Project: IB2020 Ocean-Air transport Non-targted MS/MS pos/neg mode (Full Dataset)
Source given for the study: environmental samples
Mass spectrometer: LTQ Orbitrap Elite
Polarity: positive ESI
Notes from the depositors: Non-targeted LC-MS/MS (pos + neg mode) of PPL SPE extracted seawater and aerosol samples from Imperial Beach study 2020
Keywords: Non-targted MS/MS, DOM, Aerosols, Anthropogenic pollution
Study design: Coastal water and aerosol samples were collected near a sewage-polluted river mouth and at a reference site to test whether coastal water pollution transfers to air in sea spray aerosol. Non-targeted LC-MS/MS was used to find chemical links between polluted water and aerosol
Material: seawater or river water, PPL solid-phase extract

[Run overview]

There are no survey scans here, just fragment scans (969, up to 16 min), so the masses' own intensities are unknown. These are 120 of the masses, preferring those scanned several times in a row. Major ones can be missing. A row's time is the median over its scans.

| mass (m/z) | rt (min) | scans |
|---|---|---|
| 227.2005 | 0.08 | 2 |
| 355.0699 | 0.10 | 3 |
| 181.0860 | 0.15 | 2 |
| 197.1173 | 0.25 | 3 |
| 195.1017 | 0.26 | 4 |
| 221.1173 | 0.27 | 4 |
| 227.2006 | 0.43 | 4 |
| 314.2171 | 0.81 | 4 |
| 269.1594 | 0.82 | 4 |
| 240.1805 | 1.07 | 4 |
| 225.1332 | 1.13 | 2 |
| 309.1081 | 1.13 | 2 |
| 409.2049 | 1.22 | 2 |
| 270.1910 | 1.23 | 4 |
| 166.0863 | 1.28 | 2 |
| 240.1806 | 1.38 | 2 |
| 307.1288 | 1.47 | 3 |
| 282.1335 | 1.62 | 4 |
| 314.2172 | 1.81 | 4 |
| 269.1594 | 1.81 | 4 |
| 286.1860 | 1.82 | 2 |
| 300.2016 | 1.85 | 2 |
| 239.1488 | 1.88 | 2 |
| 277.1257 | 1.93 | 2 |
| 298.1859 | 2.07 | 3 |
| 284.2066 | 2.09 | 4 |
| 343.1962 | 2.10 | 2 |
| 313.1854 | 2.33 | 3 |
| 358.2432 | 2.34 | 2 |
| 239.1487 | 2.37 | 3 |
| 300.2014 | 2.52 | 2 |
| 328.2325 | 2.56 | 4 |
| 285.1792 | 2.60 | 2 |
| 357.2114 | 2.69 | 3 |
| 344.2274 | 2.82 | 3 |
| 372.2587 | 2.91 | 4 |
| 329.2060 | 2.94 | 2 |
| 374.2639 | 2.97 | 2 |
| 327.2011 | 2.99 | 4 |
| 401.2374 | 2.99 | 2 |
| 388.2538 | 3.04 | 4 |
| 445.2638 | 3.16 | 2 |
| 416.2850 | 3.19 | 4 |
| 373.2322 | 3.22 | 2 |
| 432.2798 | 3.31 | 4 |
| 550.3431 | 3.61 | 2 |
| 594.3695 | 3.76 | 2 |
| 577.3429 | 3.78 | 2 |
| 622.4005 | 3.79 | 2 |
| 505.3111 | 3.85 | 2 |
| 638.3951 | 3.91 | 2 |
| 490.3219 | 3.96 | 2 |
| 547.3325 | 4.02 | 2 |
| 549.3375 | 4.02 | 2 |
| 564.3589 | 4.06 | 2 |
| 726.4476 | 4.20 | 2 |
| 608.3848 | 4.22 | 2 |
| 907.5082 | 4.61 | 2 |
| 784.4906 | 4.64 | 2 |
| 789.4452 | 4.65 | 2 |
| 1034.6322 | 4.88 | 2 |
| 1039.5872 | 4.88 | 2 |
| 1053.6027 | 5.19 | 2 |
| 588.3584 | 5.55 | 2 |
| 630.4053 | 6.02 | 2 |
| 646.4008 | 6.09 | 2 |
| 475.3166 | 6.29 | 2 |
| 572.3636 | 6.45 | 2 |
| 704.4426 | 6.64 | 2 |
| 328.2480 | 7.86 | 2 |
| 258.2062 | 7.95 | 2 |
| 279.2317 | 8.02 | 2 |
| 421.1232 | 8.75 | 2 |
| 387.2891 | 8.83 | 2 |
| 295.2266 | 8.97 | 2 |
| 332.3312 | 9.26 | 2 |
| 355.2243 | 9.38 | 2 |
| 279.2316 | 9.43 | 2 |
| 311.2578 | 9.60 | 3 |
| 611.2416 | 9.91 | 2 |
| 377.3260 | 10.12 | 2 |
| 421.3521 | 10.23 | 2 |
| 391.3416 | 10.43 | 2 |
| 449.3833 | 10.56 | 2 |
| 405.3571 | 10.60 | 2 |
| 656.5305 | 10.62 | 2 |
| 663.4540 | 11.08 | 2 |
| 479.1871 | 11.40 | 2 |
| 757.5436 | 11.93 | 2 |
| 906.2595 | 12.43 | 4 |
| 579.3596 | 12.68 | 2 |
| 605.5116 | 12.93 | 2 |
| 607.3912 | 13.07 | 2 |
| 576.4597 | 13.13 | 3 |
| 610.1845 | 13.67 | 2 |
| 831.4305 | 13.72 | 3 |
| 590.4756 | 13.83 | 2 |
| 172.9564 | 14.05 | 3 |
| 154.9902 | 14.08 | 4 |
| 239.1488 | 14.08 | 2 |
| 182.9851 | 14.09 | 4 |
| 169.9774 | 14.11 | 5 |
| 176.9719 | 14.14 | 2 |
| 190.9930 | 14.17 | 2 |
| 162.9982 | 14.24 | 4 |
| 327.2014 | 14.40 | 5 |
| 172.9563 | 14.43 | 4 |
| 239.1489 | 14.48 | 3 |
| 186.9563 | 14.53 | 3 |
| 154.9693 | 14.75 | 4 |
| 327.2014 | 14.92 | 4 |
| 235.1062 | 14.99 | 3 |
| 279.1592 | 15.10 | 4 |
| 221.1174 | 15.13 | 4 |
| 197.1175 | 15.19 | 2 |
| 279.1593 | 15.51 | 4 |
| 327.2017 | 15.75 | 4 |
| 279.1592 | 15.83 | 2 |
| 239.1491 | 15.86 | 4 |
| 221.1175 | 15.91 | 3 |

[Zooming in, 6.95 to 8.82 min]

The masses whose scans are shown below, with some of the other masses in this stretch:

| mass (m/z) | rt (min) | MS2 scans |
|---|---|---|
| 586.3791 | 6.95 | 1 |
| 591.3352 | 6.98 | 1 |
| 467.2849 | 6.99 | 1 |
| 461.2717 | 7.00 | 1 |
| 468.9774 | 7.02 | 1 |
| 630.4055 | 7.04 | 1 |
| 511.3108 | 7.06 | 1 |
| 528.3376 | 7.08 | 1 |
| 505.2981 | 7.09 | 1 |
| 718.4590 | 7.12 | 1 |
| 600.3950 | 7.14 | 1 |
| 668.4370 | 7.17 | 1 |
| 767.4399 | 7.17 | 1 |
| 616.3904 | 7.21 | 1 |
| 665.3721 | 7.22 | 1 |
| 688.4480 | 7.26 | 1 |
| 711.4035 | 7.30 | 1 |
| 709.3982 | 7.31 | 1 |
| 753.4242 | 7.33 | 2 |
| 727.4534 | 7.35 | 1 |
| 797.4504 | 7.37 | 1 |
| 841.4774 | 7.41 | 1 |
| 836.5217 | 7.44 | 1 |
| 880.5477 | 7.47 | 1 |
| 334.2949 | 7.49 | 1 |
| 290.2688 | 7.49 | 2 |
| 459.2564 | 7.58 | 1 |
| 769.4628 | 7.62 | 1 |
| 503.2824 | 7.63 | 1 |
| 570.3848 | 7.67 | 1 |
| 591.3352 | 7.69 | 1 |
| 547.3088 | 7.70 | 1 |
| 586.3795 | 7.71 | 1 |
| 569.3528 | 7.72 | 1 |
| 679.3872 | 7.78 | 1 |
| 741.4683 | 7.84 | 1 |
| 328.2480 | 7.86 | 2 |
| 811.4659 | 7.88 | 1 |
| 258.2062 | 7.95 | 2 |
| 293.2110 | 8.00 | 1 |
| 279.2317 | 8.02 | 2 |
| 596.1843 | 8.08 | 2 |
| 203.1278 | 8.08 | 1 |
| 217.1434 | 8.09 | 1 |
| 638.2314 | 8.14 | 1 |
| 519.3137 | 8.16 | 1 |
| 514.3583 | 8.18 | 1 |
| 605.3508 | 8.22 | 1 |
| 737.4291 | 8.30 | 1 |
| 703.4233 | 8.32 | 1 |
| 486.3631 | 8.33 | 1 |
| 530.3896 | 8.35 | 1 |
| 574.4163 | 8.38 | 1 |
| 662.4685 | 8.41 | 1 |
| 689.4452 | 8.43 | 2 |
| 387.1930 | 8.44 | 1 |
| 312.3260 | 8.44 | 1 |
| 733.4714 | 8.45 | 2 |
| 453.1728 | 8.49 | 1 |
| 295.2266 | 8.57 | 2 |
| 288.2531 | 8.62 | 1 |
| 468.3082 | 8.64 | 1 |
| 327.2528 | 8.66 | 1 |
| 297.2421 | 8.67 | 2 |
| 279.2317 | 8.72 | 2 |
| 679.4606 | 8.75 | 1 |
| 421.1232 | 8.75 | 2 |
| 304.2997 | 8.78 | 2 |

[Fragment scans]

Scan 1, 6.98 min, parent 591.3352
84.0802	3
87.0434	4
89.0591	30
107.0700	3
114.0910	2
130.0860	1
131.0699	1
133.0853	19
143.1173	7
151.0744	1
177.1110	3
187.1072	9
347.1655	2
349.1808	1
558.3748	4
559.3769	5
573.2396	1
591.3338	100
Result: C27H52NaO12+; most likely C27H52O12 as [M+Na]+. No structure assigned. This ion alone may not settle the call. (p = 0.89).
Peaks: m/z 87.0434 C4H7O2+ | m/z 89.0591 C4H9O2+ | m/z 107.0700 C4H11O3+ | m/z 131.0699 C6H11O3+ | m/z 177.1110 C8H17O4+ | m/z 347.1655 C14H28NaO8+ | m/z 591.3338 precursor

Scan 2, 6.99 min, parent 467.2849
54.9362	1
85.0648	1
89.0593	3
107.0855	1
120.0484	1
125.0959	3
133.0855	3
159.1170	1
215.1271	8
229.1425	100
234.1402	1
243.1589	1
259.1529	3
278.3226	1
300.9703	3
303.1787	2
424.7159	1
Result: Best ion formula, uncertain: C22H43O10+. (p = 0.51).
Candidates for C22H42O10 [M+H]+, with the chance of each: 22% C1COCCOCC(C2COCCOCCOCCOCCOC2)COCCOCCO1 | 6% C1COCCOCCOCC(C2COCCOCCOCCOC2)COCCOCCO1 | 4% bis[2-[2-(2-hydroxyethoxy)ethoxy]ethyl] decanedioate, O=C(CCCCCCCCC(=O)OCCOCCOCCO)OCCOCCOCCO | 68% not listed
Peaks: m/z 215.1271 C11H19O4+ | m/z 229.1425 C12H21O4+

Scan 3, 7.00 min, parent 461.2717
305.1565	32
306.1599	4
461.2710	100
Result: Best ion formula, uncertain: C21H42NaO9+. (p = 0.67).
Peaks: m/z 305.1565 C12H26NaO7+ | m/z 461.2710 precursor

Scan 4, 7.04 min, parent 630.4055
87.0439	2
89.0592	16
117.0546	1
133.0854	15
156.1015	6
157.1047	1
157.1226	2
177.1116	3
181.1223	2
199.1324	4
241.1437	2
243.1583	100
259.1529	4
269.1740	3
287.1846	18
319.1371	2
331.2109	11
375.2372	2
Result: C29H60NO13+; most likely C29H56O13 as [M+NH4]+. No structure assigned. (p = 0.87).
Candidates for C29H56O13 [M+NH4]+, with the chance of each: 9% O=C(O)CCCCCCCCCC(=O)OCCOCCOCCOCCOCCOCCOCCOCCOCCO (in silico) | 3% O=C(CCCCCCCCCC(=O)OCCOCCOCCOCCOCCO)OCCOCCOCCOCCO (in silico) | 88% not listed
Peaks: m/z 89.0592 C4H9O2+ | m/z 156.1015 C8H14NO2+ | m/z 243.1583 C13H23O4+ | m/z 287.1846 C15H27O5+ | m/z 331.2109 C17H31O6+

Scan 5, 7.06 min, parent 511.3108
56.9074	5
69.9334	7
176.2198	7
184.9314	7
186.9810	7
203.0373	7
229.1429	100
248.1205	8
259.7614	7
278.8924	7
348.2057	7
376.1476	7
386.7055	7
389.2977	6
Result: C24H47O11+; most likely C24H46O11 as [M+H]+. No structure assigned. A better scan would help confirm this. (p = 0.85).
Peaks: m/z 229.1429 C12H21O4+

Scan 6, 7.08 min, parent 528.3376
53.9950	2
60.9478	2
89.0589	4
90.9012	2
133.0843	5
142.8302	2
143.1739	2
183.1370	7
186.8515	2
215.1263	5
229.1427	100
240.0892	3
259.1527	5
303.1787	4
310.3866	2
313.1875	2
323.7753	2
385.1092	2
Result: Elutes with scan 5, and the two masses fit one molecule, C24H46O11, as [M+H]+ there and [M+NH4]+ here. That would make the ion C24H50NO11+.
Peaks: m/z 183.1370 C11H19O2+ | m/z 215.1263 C11H19O4+ | m/z 229.1427 C12H21O4+ | m/z 259.1527 C13H23O5+

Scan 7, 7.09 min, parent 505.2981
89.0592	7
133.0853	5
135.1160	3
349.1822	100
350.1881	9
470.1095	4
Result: C23H46NaO10+; most likely C23H46O10 as [M+Na]+. No structure assigned. This ion alone may not settle the call. (p = 0.86).
Peaks: m/z 89.0592 C4H9O2+ | m/z 349.1822 C14H30NaO8+

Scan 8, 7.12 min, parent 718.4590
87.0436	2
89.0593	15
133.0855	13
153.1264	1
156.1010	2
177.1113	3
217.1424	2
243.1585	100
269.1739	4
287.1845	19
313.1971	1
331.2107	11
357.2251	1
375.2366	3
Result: C33H68NO15+; most likely C33H64O15 as [M+NH4]+. No structure assigned. (p = 0.78).
Peaks: m/z 89.0593 C4H9O2+ | m/z 243.1585 C13H23O4+ | m/z 287.1845 C15H27O5+ | m/z 331.2107 C17H31O6+

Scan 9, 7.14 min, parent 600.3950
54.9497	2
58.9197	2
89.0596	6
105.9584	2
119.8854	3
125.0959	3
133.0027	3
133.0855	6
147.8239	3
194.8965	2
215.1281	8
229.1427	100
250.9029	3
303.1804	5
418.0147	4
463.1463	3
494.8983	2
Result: Best ion formula, uncertain: C28H58NO12+. This ion alone may not settle the call. (p = 0.53).
Peaks: m/z 89.0596 C4H9O2+ | m/z 229.1427 C12H21O4+

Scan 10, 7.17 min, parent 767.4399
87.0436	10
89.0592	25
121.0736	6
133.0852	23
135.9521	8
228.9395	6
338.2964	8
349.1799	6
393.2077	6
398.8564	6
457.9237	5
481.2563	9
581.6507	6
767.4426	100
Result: Fragments with one fitting formula: 89.0592 C4H9O2+, 87.0436 C4H7O2+. Often a marker: 89.0592 (polyethylene glycol unit); isomers are possible.

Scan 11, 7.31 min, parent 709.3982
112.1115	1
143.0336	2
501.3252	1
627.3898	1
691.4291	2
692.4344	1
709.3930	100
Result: Best ion formula, uncertain: C32H62NaO15+. This ion alone may not settle the call.

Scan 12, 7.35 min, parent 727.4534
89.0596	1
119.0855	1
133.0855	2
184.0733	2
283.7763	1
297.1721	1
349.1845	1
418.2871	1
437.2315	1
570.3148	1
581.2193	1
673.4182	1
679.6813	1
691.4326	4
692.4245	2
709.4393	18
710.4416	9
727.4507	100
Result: C41H63N2O9+; most likely C41H62N2O9 as [M+H]+. No structure assigned. (p = 0.73).
Peaks: m/z 349.1845 C16H29O8+ | m/z 673.4182 C41H57N2O6+ (3 H2O lost) | m/z 709.4393 C41H61N2O8+ (H2O lost) | m/z 727.4507 precursor

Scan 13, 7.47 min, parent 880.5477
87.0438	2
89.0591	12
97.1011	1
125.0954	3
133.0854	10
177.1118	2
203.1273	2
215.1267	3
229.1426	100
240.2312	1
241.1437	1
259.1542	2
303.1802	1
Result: C40H82NO19+; most likely C40H78O19 as [M+NH4]+. No structure assigned. (p = 0.79).
Candidates for C40H78O19 [M+NH4]+, with the chance of each: 12% COC(=O)CCCCCCCC(=O)OCCOCCOCCOCCOCCOCCOCCOCCOCCOCCOCCOCCOCCOCCOCCO (in silico) | 3% O=C(O)CCCCCCCCC(=O)OCCOCCOCCOCCOCCOCCOCCOCCOCCOCCOCCOCCOCCOCCOCCO (in silico) | 85% not listed
Peaks: m/z 89.0591 C4H9O2+ | m/z 229.1426 C12H21O4+

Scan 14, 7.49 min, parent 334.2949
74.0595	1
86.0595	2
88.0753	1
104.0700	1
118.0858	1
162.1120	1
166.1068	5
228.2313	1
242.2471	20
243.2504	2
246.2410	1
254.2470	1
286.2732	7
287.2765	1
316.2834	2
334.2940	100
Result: C18H40NO4+; most likely C18H39NO4 as [M+H]+. No structure assigned. (p = 0.93).
Candidates for C18H39NO4 [M+H]+, with the chance of each: 12% CCCCCCCCCCCC[N+]([O-])(CCO)CCOCCO (in silico) | 11% 3-[2,3-dihydroxypropyl(dodecyl)amino]propane-1,2-diol, CCCCCCCCCCCCN(CC(O)CO)CC(O)CO | 77% not listed
Peaks: m/z 86.0595 C4H8NO+ | m/z 104.0700 C4H10NO2+ | m/z 162.1120 C7H16NO3+ | m/z 166.1068 C6H16NO4+ | m/z 242.2471 C15H32NO+ (C3H8O3 lost) | m/z 286.2732 C17H36NO2+ (CH4O2 lost) | m/z 316.2834 C18H38NO3+ (H2O lost) | m/z 334.2940 precursor

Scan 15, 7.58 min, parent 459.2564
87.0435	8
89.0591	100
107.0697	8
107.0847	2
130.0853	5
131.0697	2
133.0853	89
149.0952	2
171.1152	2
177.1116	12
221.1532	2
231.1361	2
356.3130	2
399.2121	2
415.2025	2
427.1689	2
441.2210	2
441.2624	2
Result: Fragments with one fitting formula: 107.0697 C4H11O3+, 89.0591 C4H9O2+, 87.0435 C4H7O2+. Often a marker: 89.0591 (polyethylene glycol unit); isomers are possible.

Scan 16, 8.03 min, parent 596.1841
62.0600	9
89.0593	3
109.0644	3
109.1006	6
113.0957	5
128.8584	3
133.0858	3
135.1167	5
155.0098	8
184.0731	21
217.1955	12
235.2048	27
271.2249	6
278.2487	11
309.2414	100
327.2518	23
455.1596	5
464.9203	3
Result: Fragments with one fitting formula: 135.1167 C10H15+, 109.1006 C8H13+, 62.0600 C2H8NO+.

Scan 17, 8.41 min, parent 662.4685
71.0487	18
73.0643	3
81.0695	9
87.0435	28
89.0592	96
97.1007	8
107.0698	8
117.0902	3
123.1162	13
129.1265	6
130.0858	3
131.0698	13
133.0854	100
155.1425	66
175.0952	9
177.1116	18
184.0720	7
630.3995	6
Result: Best ion formula, uncertain: C31H68NO13+. (p = 0.81).
Candidates for C31H64O13 [M+NH4]+, with the chance of each: 18% CCCCCCCOCCOCCOCCOCCOCCOCCOCCOCCOCCOCCOCCOCCO | 7% CC(CO)OCC(C)OCC(C)OCC(C)OCC(C)OCC(C)OCC(C)OCCOCCOCCOCCOCCO (in silico) | 75% not listed
Peaks: m/z 71.0487 C4H7O+ | m/z 81.0695 C6H9+ | m/z 87.0435 C4H7O2+ | m/z 89.0592 C4H9O2+ | m/z 97.1007 C7H13+ | m/z 107.0698 C4H11O3+ | m/z 123.1162 C9H15+ | m/z 129.1265 C8H17O+ | m/z 131.0698 C6H11O3+ | m/z 155.1425 C10H19O+ | m/z 175.0952 C8H15O4+ | m/z 177.1116 C8H17O4+

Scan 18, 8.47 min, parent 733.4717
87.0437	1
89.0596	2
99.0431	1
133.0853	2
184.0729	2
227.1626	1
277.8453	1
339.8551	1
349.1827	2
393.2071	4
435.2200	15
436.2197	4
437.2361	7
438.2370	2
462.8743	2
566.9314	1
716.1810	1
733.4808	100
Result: Fragments with one fitting formula: 89.0596 C4H9O2+, 87.0437 C4H7O2+.

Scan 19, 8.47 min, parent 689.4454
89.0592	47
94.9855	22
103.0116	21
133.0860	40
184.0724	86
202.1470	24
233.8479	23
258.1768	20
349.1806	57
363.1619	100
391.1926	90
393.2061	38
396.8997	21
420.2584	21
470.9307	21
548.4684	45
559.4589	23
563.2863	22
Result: Fragments with one fitting formula: 89.0592 C4H9O2+. Often a marker: 89.0592 (polyethylene glycol unit); isomers are possible.

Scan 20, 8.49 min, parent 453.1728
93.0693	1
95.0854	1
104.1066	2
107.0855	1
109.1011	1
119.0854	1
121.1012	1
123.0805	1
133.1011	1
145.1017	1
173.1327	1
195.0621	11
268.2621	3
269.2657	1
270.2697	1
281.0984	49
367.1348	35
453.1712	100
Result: C20H30NaO10+; most likely C20H30O10 as [M+Na]+. No structure assigned. (p = 0.95). Likely class: Carboxylic acids and derivatives.
Candidates for C20H30O10 [M+Na]+, with the chance of each: 51% CC1CC(=O)OC(C)CC(=O)OC(C)CC(=O)OC(C)CC(=O)OC(C)CC(=O)O1 | 4% CCC1OC(=O)C(CC)OC(=O)C(CC)OC(=O)C(CC)OC(=O)C(CC)OC1=O | 45% not listed
Peaks: m/z 195.0621 C8H12NaO4+ | m/z 281.0984 C12H18NaO6+ | m/z 367.1348 C16H24NaO8+ (C4H6O2 lost) | m/z 453.1712 precursor

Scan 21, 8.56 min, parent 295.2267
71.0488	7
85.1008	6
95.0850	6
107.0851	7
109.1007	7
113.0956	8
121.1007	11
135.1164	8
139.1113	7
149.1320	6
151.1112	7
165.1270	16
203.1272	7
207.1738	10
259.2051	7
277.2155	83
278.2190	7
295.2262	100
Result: C18H31O3+; most likely C18H30O3 as [M+H]+. No structure assigned. (p = 0.85).
Peaks: m/z 71.0488 C4H7O+ | m/z 85.1008 C6H13+ | m/z 95.0850 C7H11+ | m/z 107.0851 C8H11+ | m/z 109.1007 C8H13+ | m/z 113.0956 C7H13O+ | m/z 121.1007 C9H13+ | m/z 135.1164 C10H15+ | m/z 139.1113 C9H15O+ | m/z 149.1320 C11H17+ | m/z 151.1112 C10H15O+ | m/z 165.1270 C11H17O+ | m/z 207.1738 C14H23O+ (C4H8O2 lost) | m/z 259.2051 C18H27O+ (2 H2O lost) | m/z 277.2155 C18H29O2+ (H2O lost) | m/z 295.2262 precursor

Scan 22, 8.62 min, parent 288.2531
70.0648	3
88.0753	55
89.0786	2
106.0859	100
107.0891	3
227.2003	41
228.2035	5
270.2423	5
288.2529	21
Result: C16H33NO3, seen as [M+H]+. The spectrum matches Lauryl diethanolamide, CCCCCCCCCCCC(=O)N(CCO)CCO (MSI level 2). The spectrum does not place double bonds or branches.
Peaks: m/z 70.0648 C4H8N+ | m/z 88.0753 C4H10NO+ | m/z 106.0859 C4H12NO2+ | m/z 227.2003 C14H27O2+ (C2H7NO lost) | m/z 270.2423 C16H32NO2+ (H2O lost) | m/z 288.2529 precursor

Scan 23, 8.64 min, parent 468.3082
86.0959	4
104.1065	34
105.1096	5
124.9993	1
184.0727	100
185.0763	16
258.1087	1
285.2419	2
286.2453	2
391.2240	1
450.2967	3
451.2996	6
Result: LPC 14:0, C22H46NO7P, [M+H]+; lysophosphatidylcholine by its class-specific fragments.
Peaks: m/z 104.1065 C5H14NO+ | m/z 184.0727 C5H15NO4P+

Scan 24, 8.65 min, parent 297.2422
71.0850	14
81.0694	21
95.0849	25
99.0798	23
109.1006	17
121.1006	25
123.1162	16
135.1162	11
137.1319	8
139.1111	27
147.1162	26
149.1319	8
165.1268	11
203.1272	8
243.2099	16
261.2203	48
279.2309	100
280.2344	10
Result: C18H33O3+; most likely C18H32O3 as [M+H]+. No structure assigned. (p = 0.91).
Peaks: m/z 71.0850 C5H11+ | m/z 81.0694 C6H9+ | m/z 95.0849 C7H11+ | m/z 99.0798 C6H11O+ | m/z 109.1006 C8H13+ | m/z 121.1006 C9H13+ | m/z 123.1162 C9H15+ | m/z 135.1162 C10H15+ | m/z 137.1319 C10H17+ | m/z 139.1111 C9H15O+ | m/z 147.1162 C11H15+ | m/z 149.1319 C11H17+ | m/z 165.1268 C11H17O+ | m/z 243.2099 C18H27+ (3 H2O lost) | m/z 261.2203 C18H29O+ (2 H2O lost) | m/z 279.2309 C18H31O2+ (H2O lost)

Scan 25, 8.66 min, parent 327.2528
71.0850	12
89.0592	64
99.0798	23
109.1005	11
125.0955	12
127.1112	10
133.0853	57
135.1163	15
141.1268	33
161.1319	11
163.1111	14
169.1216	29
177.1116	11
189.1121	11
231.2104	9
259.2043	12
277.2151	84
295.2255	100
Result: C19H35O4+; most likely C19H34O4 as [M+H]+. No structure assigned. (p = 0.96).
Candidates for C19H34O4 [M+H]+, with the chance of each: 9% CCCCCC(=O)CCCC(=O)CCCCCCCC(=O)OC (in silico) | 7% methyl 9,12-dioxooctadecanoate, CCCCCCC(=O)CCC(=O)CCCCCCCC(=O)OC | 84% not listed
Peaks: m/z 71.0850 C5H11+ | m/z 99.0798 C6H11O+ | m/z 109.1005 C8H13+ | m/z 125.0955 C8H13O+ | m/z 127.1112 C8H15O+ | m/z 135.1163 C10H15+ | m/z 141.1268 C9H17O+ | m/z 161.1319 C12H17+ | m/z 163.1111 C11H15O+ | m/z 169.1216 C10H17O2+ | m/z 189.1121 C9H17O4+ | m/z 231.2104 C17H27+ | m/z 259.2043 C18H27O+ | m/z 277.2151 C18H29O2+ | m/z 295.2255 C18H31O3+ (CH4O lost)

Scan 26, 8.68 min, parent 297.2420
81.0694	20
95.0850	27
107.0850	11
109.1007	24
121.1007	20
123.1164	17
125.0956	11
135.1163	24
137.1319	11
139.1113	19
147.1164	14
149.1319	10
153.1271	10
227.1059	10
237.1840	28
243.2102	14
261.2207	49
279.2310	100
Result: Ion formula C18H33O3+; adduct and structure open. (p = 1.00).
Peaks: m/z 81.0694 C6H9+ | m/z 95.0850 C7H11+ | m/z 107.0850 C8H11+ | m/z 109.1007 C8H13+ | m/z 121.1007 C9H13+ | m/z 123.1164 C9H15+ | m/z 125.0956 C8H13O+ | m/z 135.1163 C10H15+ | m/z 137.1319 C10H17+ | m/z 139.1113 C9H15O+ | m/z 147.1164 C11H15+ | m/z 149.1319 C11H17+ | m/z 153.1271 C10H17O+ | m/z 237.1840 C15H25O2+ (C3H8O lost) | m/z 243.2102 C18H27+ (3 H2O lost) | m/z 261.2207 C18H29O+ (2 H2O lost) | m/z 279.2310 C18H31O2+ (H2O lost)

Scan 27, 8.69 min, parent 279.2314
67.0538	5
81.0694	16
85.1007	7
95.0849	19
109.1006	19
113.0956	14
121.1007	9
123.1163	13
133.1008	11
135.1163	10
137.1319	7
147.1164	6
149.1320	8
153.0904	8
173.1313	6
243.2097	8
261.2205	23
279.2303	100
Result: Elutes with scan 24, and the two masses fit one molecule, C18H32O3, as [M+H]+ there and [M+H-H2O]+ here. The ion is then C18H31O2+.
Peaks: m/z 67.0538 C5H7+ | m/z 81.0694 C6H9+ | m/z 85.1007 C6H13+ | m/z 95.0849 C7H11+ | m/z 109.1006 C8H13+ | m/z 113.0956 C7H13O+ | m/z 121.1007 C9H13+ | m/z 123.1163 C9H15+ | m/z 135.1163 C10H15+ | m/z 137.1319 C10H17+ | m/z 147.1164 C11H15+ | m/z 149.1320 C11H17+ | m/z 153.0904 C9H13O2+ | m/z 243.2097 C18H27+ (2 H2O lost) | m/z 261.2205 C18H29O+ (H2O lost) | m/z 279.2303 precursor

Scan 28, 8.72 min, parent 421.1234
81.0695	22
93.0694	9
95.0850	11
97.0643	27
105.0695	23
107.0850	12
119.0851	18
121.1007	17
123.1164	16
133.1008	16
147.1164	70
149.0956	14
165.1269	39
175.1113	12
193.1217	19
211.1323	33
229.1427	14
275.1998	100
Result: Fragments with one fitting formula: 165.1269 C11H17O+, 149.0956 C10H13O+, 147.1164 C11H15+, 123.1164 C9H15+, 121.1007 C9H13+, 119.0851 C9H11+, 107.0850 C8H11+, 105.0695 C8H9+, 97.0643 C6H9O+, 95.0850 C7H11+, 93.0694 C7H9+, 81.0695 C6H9+.

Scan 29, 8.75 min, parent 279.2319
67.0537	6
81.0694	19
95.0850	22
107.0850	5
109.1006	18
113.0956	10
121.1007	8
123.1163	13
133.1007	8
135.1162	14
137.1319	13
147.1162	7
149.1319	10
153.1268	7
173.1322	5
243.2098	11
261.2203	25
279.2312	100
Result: Appears at about the same time as scan 24, and the two masses fit one molecule, C18H32O3, as [M+H]+ there and [M+H-H2O]+ here. The ion is then C18H31O2+.
Peaks: m/z 67.0537 C5H7+ | m/z 81.0694 C6H9+ | m/z 95.0850 C7H11+ | m/z 107.0850 C8H11+ | m/z 109.1006 C8H13+ | m/z 113.0956 C7H13O+ | m/z 121.1007 C9H13+ | m/z 123.1163 C9H15+ | m/z 135.1162 C10H15+ | m/z 137.1319 C10H17+ | m/z 147.1162 C11H15+ | m/z 149.1319 C11H17+ | m/z 153.1268 C10H17O+ | m/z 243.2098 C18H27+ (2 H2O lost) | m/z 261.2203 C18H29O+ (H2O lost) | m/z 279.2312 precursor

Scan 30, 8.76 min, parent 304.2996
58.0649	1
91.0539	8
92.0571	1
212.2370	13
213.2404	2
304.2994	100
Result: Benzododecinium, CCCCCCCCCCCC[N+](C)(C)Cc1ccccc1 or a close isomer (C21H38N, [M]+). (p = 0.93).
Peaks: m/z 58.0649 C3H8N+ | m/z 91.0539 C7H7+ | m/z 212.2370 C14H30N+ (C7H8 lost) | m/z 304.2994 precursor

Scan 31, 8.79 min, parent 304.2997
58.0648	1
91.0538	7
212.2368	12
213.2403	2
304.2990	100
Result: Benzododecinium, CCCCCCCCCCCC[N+](C)(C)Cc1ccccc1 or a close isomer (C21H38N, [M]+). (p = 0.96). Likely class: Benzene and substituted derivatives.
Peaks: m/z 58.0648 C3H8N+ | m/z 91.0538 C7H7+ | m/z 212.2368 C14H30N+ (C7H8 lost) | m/z 304.2990 precursor

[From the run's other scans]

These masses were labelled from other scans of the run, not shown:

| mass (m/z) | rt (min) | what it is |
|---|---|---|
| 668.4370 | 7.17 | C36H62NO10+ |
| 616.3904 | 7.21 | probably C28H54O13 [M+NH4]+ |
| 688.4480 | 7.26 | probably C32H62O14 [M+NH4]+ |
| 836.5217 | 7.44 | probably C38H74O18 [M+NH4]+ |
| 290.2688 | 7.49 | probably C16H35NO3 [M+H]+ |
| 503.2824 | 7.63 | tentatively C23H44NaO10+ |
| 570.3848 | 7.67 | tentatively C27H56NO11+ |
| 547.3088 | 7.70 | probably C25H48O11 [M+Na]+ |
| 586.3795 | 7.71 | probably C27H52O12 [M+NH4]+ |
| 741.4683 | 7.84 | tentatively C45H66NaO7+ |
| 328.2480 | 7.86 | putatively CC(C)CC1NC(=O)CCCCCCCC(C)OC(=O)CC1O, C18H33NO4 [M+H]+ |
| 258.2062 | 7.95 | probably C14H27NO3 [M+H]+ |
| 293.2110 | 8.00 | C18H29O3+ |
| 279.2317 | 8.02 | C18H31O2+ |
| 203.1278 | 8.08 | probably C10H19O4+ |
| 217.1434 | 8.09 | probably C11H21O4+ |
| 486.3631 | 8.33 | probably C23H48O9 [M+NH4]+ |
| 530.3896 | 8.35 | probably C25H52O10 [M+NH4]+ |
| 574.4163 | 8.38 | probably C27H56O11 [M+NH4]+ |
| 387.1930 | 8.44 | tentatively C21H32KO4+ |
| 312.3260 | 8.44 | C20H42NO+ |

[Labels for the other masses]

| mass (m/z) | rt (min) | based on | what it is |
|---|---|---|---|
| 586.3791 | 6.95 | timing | probably [M+NH4]+ of the molecule that gives 591.3352 (C27H52O12) |
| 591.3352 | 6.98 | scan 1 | probably C27H52O12 [M+Na]+ |
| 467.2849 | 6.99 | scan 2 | tentatively C22H43O10+ |
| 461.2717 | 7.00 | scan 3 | tentatively C21H42NaO9+ |
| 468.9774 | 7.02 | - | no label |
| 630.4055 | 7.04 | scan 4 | probably C29H56O13 [M+NH4]+, in a PEG-type series, so probably a contaminant |
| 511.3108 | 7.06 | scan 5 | probably C24H46O11 [M+H]+ |
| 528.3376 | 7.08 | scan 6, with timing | probably [M+NH4]+ of the molecule that gives 511.3108 (C24H46O11) |
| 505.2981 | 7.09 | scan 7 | probably C23H46O10 [M+Na]+ |
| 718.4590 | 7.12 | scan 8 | probably C33H64O15 [M+NH4]+ |
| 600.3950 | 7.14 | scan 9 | tentatively C28H58NO12+ |
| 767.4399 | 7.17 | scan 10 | no label |
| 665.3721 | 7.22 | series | probably an ethoxylated polymer, in a series with steps of C2H4O |
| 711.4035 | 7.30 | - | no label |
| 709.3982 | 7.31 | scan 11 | tentatively C32H62NaO15+, in a PEG-type series, so probably a contaminant |
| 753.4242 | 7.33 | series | probably an ethoxylated polymer, in a series with steps of C2H4O |
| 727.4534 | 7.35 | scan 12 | probably C41H62N2O9 [M+H]+ |
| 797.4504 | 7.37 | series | probably an ethoxylated polymer, in a series with steps of C2H4O |
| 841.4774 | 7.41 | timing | probably [M+Na]+ of the molecule that gives 836.5217 (C38H74O18) |
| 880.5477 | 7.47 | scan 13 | probably C40H78O19 [M+NH4]+ |
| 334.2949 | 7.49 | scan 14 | probably C18H39NO4 [M+H]+ |
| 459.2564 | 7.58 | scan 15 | no label |
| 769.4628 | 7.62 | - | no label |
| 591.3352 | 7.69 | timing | probably [M+Na]+ of the molecule that gives 586.3795 (C27H52O12) |
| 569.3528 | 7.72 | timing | probably [M+H]+ of the molecule that gives 586.3795 (C27H52O12) |
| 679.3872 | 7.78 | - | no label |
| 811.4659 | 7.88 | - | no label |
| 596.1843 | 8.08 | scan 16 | no label |
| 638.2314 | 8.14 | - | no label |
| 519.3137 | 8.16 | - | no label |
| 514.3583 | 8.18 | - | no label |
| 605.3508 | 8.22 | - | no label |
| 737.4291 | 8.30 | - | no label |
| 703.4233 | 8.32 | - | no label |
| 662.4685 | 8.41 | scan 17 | tentatively C31H68NO13+ |
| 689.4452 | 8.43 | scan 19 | no label |
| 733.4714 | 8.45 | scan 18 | no label |
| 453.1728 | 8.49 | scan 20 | probably C20H30O10 [M+Na]+ |
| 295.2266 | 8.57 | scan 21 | probably C18H30O3 [M+H]+ |
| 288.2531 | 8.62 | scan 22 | putatively Lauryl diethanolamide or an isomer, C16H33NO3 [M+H]+, usually a lab contaminant |
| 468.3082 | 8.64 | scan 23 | LPC 14:0, C22H46NO7P [M+H]+ |
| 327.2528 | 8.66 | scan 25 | probably C19H34O4 [M+H]+ |
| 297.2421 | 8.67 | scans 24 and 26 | probably C18H32O3 [M+H]+ |
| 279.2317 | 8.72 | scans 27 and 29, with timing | probably [M+H-H2O]+ of the molecule that gives 297.2421 (C18H32O3) |
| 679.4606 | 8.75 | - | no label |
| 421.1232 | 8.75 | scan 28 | no label |
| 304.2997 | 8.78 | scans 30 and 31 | Benzododecinium or an isomer, C21H38N [M]+, usually a lab contaminant |

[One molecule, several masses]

- At 6.98 min, 2 masses probably come from one molecule, C27H52O12: 591.3352 [M+Na]+ and 586.3791 [M+NH4]+.
- At 7.06 min, 2 masses probably come from one molecule, C24H46O11: 511.3108 [M+H]+ and 528.3376 [M+NH4]+.
- At 7.44 min, 2 masses probably come from one molecule, C38H74O18: 836.5217 [M+NH4]+ and 841.4774 [M+Na]+.
- At 7.71 min, 3 masses probably come from one molecule, C27H52O12: 586.3795 [M+NH4]+, 569.3528 [M+H]+ and 591.3352 [M+Na]+.
- At 8.67 min, 2 masses probably come from one molecule, C18H32O3: 297.2421 [M+H]+ and 279.2317 [M+H-H2O]+.